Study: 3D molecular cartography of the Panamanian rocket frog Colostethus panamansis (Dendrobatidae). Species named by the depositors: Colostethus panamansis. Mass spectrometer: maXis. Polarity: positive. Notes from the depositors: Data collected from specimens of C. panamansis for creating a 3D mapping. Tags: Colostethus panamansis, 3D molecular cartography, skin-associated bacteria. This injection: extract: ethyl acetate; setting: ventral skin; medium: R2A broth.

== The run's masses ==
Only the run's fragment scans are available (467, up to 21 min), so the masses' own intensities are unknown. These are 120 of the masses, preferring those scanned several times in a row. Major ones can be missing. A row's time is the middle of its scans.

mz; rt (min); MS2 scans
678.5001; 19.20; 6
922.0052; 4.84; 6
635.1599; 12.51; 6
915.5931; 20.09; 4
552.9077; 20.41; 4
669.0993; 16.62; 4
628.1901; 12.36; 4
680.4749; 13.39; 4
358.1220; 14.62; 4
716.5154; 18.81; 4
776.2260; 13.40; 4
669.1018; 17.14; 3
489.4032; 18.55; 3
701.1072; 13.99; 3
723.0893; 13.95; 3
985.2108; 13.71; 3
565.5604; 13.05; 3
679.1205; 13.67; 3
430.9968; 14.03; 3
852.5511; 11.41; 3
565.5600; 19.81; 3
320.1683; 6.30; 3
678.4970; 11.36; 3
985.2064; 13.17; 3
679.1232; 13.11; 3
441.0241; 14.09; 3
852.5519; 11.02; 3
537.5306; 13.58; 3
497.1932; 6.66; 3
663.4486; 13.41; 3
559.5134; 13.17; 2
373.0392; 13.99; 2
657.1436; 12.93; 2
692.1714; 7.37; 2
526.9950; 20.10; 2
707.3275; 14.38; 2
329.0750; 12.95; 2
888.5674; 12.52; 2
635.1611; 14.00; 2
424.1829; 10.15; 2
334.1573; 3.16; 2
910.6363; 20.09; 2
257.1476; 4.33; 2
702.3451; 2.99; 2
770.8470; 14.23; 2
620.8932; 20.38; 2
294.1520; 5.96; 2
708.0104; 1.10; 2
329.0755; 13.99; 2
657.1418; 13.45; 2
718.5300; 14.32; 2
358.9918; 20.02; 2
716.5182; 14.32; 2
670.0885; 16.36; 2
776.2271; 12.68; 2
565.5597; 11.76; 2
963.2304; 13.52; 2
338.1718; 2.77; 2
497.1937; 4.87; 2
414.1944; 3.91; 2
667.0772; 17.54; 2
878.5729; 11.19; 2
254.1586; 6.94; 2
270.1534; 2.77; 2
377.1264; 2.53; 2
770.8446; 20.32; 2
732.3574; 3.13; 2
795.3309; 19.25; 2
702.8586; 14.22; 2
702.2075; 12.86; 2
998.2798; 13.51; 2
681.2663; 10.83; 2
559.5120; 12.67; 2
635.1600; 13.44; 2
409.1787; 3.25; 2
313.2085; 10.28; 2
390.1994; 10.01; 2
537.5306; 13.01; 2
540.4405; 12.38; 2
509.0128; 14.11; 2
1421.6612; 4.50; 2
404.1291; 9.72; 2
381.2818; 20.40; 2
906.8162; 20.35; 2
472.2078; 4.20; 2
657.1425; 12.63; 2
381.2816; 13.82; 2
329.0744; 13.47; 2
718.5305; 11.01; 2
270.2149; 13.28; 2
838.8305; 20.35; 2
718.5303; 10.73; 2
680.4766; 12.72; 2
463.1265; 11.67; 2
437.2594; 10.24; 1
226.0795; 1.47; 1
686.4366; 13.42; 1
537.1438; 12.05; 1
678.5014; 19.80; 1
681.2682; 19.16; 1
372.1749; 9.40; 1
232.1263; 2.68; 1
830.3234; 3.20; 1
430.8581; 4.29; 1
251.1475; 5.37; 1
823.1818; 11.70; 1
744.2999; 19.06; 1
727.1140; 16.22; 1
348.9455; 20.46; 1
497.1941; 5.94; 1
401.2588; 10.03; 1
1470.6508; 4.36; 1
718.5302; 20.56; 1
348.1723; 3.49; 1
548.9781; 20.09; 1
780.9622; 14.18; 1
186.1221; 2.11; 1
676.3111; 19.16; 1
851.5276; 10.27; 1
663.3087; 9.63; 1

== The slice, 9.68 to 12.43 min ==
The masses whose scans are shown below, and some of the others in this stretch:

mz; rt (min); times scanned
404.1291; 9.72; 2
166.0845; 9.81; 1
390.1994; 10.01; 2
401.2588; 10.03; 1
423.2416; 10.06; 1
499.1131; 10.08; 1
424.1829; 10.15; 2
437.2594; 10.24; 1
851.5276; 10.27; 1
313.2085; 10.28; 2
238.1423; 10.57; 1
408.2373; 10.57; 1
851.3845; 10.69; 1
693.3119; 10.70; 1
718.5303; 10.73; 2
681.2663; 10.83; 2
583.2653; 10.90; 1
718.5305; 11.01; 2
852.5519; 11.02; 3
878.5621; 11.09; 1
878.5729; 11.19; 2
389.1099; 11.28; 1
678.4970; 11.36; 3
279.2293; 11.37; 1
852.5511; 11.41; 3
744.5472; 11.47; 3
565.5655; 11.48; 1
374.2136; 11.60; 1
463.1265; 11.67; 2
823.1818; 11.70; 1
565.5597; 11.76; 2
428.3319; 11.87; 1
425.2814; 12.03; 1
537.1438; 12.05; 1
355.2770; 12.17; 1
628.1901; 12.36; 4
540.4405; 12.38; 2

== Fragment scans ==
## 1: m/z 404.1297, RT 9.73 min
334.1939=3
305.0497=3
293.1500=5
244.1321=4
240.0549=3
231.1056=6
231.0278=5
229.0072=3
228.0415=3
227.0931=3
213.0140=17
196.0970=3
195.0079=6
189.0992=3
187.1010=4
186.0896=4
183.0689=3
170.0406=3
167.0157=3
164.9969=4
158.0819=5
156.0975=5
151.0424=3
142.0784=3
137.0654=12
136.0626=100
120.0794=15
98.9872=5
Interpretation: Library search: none. Formula candidates: C19H22N3O5S+ 0.18.

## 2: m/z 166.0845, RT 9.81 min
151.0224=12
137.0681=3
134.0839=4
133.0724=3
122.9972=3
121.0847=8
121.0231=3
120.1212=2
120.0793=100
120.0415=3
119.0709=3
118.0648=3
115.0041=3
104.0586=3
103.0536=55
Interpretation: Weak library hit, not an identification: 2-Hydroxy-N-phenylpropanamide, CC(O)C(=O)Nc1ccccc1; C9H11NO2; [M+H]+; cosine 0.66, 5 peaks. Formula candidates: C9H12NO2+ 0.54. If right, neutral C9H11NO2, [M+H]+. If C9H12NO2+: fragments: 120.0793 C8H10N+, 103.0536 C8H7+. Losses from the precursor: CH2O2 to 120.0793.

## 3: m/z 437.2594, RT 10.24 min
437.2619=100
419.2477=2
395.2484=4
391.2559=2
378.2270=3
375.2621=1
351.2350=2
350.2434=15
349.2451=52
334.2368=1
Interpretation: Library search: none. Formula candidates: C18H37N4O8+ 0.26.

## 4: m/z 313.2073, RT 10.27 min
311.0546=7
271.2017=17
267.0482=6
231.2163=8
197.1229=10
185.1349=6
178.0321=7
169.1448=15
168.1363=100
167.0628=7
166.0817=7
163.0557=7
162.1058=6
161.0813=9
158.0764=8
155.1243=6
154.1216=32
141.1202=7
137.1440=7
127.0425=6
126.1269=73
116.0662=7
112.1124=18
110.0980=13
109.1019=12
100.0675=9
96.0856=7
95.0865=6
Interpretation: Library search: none. No confident formula. By mass alone: 126.1269 C8H16N+, 112.1124 C7H14N+, 110.0980 C7H12N+, 109.1019 C8H13+, 95.0865 C7H11+.

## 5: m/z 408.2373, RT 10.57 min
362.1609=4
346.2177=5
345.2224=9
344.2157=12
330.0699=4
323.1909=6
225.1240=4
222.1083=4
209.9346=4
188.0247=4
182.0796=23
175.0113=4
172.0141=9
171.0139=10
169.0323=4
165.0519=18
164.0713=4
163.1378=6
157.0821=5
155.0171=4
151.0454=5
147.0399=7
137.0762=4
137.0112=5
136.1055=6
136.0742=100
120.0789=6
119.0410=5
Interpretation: Likely formula C22H33NO6 ([M+H]+, ion C22H34NO6+).
Fragment ions:
- m/z 136.0742 C8H10NO+
- m/z 182.0796 C9H12NO3+
Chance of each structure for C22H33NO6 [M+H]+:
- 21% O=C(O)CCCCCCCCCCCC(=O)NC(Cc1ccc(O)cc1)C(=O)O (in silico)
- 79% something else

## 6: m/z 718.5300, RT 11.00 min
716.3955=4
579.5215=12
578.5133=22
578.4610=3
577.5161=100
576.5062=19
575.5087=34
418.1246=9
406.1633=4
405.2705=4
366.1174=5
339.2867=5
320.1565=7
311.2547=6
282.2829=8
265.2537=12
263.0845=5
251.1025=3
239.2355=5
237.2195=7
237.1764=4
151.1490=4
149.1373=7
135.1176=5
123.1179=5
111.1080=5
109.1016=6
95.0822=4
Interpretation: Tentative composition C39H77NO8P+. A better scan would help confirm this.
Fragment ions:
- m/z 109.1016 C8H13+
- m/z 123.1179 C9H15+
- m/z 135.1176 C10H15+
- m/z 151.1490 C11H19+
- m/z 237.2195 C16H29O+
- m/z 239.2355 C16H31O+
- m/z 265.2537 C18H33O+
- m/z 311.2547 C19H35O3+
- m/z 339.2867 C21H39O3+
- m/z 575.5087 C37H67O4+
- m/z 576.5062 C33H71NO4P+
- m/z 577.5161 C37H69O4+
- m/z 578.5133 C36H68NO4+

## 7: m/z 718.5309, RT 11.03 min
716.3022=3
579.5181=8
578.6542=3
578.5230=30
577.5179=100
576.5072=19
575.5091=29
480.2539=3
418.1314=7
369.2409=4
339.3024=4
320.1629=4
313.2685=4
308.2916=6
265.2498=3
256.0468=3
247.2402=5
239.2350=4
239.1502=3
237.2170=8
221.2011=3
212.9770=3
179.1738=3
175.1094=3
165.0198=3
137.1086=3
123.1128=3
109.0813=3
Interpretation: Likely formula C39H76NO8P ([M+H]+, ion C39H77NO8P+).
Fragment ions:
- m/z 239.2350 C16H31O+
- m/z 247.2402 C18H31+
- m/z 308.2916 C20H38NO+
- m/z 575.5091 C37H67O4+
- m/z 576.5072 C33H71NO4P+
- m/z 577.5179 C37H69O4+
- m/z 579.5181 C33H72O5P+

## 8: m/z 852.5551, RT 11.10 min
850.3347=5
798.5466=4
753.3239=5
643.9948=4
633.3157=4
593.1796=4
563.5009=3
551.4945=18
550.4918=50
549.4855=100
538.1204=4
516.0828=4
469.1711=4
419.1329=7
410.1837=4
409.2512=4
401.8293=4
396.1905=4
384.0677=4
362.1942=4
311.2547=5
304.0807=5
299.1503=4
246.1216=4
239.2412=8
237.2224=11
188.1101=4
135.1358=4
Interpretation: Tentative composition C43H83NO13P+.
Fragment ions:
- m/z 237.2224 C16H29O+
- m/z 299.1503 C15H23O6+
- m/z 311.2547 C19H35O3+

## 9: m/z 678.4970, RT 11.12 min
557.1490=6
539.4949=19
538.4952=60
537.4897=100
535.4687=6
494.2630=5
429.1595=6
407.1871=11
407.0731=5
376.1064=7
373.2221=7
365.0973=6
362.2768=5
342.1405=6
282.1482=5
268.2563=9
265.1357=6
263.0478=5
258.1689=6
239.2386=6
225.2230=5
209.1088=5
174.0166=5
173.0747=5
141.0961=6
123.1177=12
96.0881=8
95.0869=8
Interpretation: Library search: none. No confident formula. By mass alone: 123.1177 C9H15+, 95.0869 C7H11+.

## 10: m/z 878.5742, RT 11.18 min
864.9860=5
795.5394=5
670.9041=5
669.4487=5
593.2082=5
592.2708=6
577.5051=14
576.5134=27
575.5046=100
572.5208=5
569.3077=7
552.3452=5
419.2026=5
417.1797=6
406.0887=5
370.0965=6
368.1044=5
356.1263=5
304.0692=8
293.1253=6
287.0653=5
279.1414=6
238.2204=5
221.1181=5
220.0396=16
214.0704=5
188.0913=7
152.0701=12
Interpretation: Tentative composition C45H85NO13P+.
Fragment ions:
- m/z 152.0701 C8H10NO2+
- m/z 188.0913 C8H14NO4+
- m/z 214.0704 C9H12NO5+
- m/z 221.1181 C13H17O3+
- m/z 279.1414 C12H23O7+
- m/z 293.1253 C12H21O8+
- m/z 304.0692 C11H14NO9+
- m/z 569.3077 C26H50O11P+
- m/z 575.5046 C37H67O4+
- m/z 795.5394 C41H80O12P+ (C4H5NO lost)
Chance of each structure for C45H84NO13P [M+H]+:
- 14% CCCCCC=CCC=CCCCCCCCC(=O)OC(COC(=O)CCCCCCCCCCCCCCC)COP(=O)(O)OCCNCC1(O)OCC(O)C(O)C1O
- 5% CCCCCC=CCC=CCCCCCCCC(=O)OC(COC(=O)CCCCCCCCCCCCCCC)COP(=O)(O)OCCNC1OC(CO)C(O)C(O)C1O
- 81% something else

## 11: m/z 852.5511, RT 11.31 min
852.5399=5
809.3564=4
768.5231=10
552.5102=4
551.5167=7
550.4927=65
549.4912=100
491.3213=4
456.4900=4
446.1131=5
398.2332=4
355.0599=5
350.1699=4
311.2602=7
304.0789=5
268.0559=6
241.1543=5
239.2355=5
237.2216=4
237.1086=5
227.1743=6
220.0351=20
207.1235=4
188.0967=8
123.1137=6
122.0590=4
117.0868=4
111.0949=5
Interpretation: Tentative composition C43H83NO13P+. A better scan would help confirm this.
Fragment ions:
- m/z 207.1235 C9H19O5+
- m/z 220.0351 C7H11NO5P+
- m/z 239.2355 C16H31O+
- m/z 241.1543 C10H26O4P+
- m/z 268.0559 C8H15NO7P+
- m/z 311.2602 C19H35O3+
- m/z 491.3213 C25H47O9+
- m/z 549.4912 C35H65O4+
- m/z 550.4927 C31H69NO4P+

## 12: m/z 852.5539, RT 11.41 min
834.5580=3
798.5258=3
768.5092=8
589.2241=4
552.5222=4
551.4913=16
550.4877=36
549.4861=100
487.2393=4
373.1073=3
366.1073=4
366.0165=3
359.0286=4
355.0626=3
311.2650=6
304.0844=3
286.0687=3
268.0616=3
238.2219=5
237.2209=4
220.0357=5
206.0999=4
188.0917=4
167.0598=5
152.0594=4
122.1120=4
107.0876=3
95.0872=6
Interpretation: Tentatively the lipid PI 34:2 (C43H79O13P, [M+NH4]+). A better scan would help confirm this.
Fragment ions:
- m/z 95.0872 C7H11+
- m/z 220.0357 C7H11NO5P+
- m/z 237.2209 C16H29O+

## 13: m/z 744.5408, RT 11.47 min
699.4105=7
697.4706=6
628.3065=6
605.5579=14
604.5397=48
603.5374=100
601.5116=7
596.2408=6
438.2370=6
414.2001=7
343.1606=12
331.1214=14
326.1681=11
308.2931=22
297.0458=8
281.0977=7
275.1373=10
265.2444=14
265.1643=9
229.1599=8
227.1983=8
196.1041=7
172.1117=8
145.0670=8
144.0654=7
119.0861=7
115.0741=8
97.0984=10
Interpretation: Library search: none. Formula candidates: C44H74NO8+ 0.31.

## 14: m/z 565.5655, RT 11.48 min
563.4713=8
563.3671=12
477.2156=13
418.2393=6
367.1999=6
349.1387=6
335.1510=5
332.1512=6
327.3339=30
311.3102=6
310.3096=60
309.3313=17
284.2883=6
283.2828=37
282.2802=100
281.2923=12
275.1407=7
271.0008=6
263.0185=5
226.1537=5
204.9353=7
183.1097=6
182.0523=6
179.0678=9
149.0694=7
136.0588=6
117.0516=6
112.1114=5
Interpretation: Tentative composition C36H73N2O2+.
Fragment ions:
- m/z 112.1114 C7H14N+
- m/z 281.2923 C18H37N2+
- m/z 282.2802 C18H36NO+
- m/z 310.3096 C20H40NO+
- m/z 327.3339 C20H43N2O+
Chance of each structure for C36H72N2O2 [M+H]+:
- 21% N-[2-(hexadecanoylamino)ethyl]octadecanamide, CCCCCCCCCCCCCCCCCC(=O)NCCNC(=O)CCCCCCCCCCCCCCC
- 6% N-[4-(hexadecanoylamino)butyl]hexadecanamide, CCCCCCCCCCCCCCCC(=O)NCCCCNC(=O)CCCCCCCCCCCCCCC
- 73% something else

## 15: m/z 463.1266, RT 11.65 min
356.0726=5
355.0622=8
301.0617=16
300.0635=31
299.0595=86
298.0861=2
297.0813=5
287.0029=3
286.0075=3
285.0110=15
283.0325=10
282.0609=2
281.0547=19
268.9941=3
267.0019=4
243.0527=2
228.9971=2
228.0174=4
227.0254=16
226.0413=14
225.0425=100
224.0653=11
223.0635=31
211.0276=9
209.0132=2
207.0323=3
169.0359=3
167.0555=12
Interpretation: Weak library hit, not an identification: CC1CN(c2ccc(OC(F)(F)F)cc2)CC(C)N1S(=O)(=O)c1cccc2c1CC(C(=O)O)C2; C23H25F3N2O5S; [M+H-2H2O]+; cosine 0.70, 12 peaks. No confident formula.

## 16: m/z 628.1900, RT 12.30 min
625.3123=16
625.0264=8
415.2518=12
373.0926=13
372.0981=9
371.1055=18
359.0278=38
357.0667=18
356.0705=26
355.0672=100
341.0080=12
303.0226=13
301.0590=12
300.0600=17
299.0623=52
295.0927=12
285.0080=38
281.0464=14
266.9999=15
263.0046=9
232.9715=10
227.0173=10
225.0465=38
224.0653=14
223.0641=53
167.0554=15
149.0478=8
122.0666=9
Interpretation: Likely siloxane background ion.

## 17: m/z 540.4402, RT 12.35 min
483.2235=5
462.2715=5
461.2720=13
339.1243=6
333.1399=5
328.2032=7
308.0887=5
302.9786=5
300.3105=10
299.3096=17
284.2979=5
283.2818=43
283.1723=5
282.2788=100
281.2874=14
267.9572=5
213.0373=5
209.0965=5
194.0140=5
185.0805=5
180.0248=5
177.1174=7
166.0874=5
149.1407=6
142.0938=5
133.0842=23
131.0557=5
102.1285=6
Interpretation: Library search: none. No confident formula. By mass alone: 149.1407 C5H17N4O+, 102.1285 C6H16N+.

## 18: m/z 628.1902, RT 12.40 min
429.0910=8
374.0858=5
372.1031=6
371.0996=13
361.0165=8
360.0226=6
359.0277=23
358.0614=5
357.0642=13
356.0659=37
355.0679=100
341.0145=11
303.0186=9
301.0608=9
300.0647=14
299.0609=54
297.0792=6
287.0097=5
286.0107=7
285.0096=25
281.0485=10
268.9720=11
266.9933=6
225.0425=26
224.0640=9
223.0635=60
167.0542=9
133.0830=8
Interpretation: Likely siloxane background ion.

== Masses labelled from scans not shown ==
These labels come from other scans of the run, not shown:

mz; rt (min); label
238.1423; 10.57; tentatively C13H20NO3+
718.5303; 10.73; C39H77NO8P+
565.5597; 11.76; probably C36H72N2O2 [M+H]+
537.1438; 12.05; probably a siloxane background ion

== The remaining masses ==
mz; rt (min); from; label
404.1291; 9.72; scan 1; not assigned
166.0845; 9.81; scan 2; not assigned
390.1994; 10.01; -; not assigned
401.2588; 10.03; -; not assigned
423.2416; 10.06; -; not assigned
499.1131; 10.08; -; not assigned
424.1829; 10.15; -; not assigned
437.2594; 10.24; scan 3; not assigned
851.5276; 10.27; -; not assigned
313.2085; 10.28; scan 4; not assigned
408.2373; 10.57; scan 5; probably C22H33NO6 [M+H]+
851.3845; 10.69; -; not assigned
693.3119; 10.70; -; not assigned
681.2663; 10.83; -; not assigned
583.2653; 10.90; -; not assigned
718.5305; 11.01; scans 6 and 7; probably C39H76NO8P [M+H]+
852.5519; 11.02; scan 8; tentatively C43H83NO13P+
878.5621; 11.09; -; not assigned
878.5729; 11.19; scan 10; tentatively C45H85NO13P+
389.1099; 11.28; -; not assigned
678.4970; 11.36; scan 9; not assigned
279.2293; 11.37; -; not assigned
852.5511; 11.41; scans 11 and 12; tentatively PI 34:2, C43H79O13P [M+NH4]+
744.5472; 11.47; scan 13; not assigned
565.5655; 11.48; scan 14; tentatively C36H73N2O2+
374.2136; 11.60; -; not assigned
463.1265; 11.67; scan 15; not assigned
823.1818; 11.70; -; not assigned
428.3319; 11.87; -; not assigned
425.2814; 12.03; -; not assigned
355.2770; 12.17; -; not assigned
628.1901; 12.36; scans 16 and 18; probably a siloxane background ion
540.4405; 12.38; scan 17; not assigned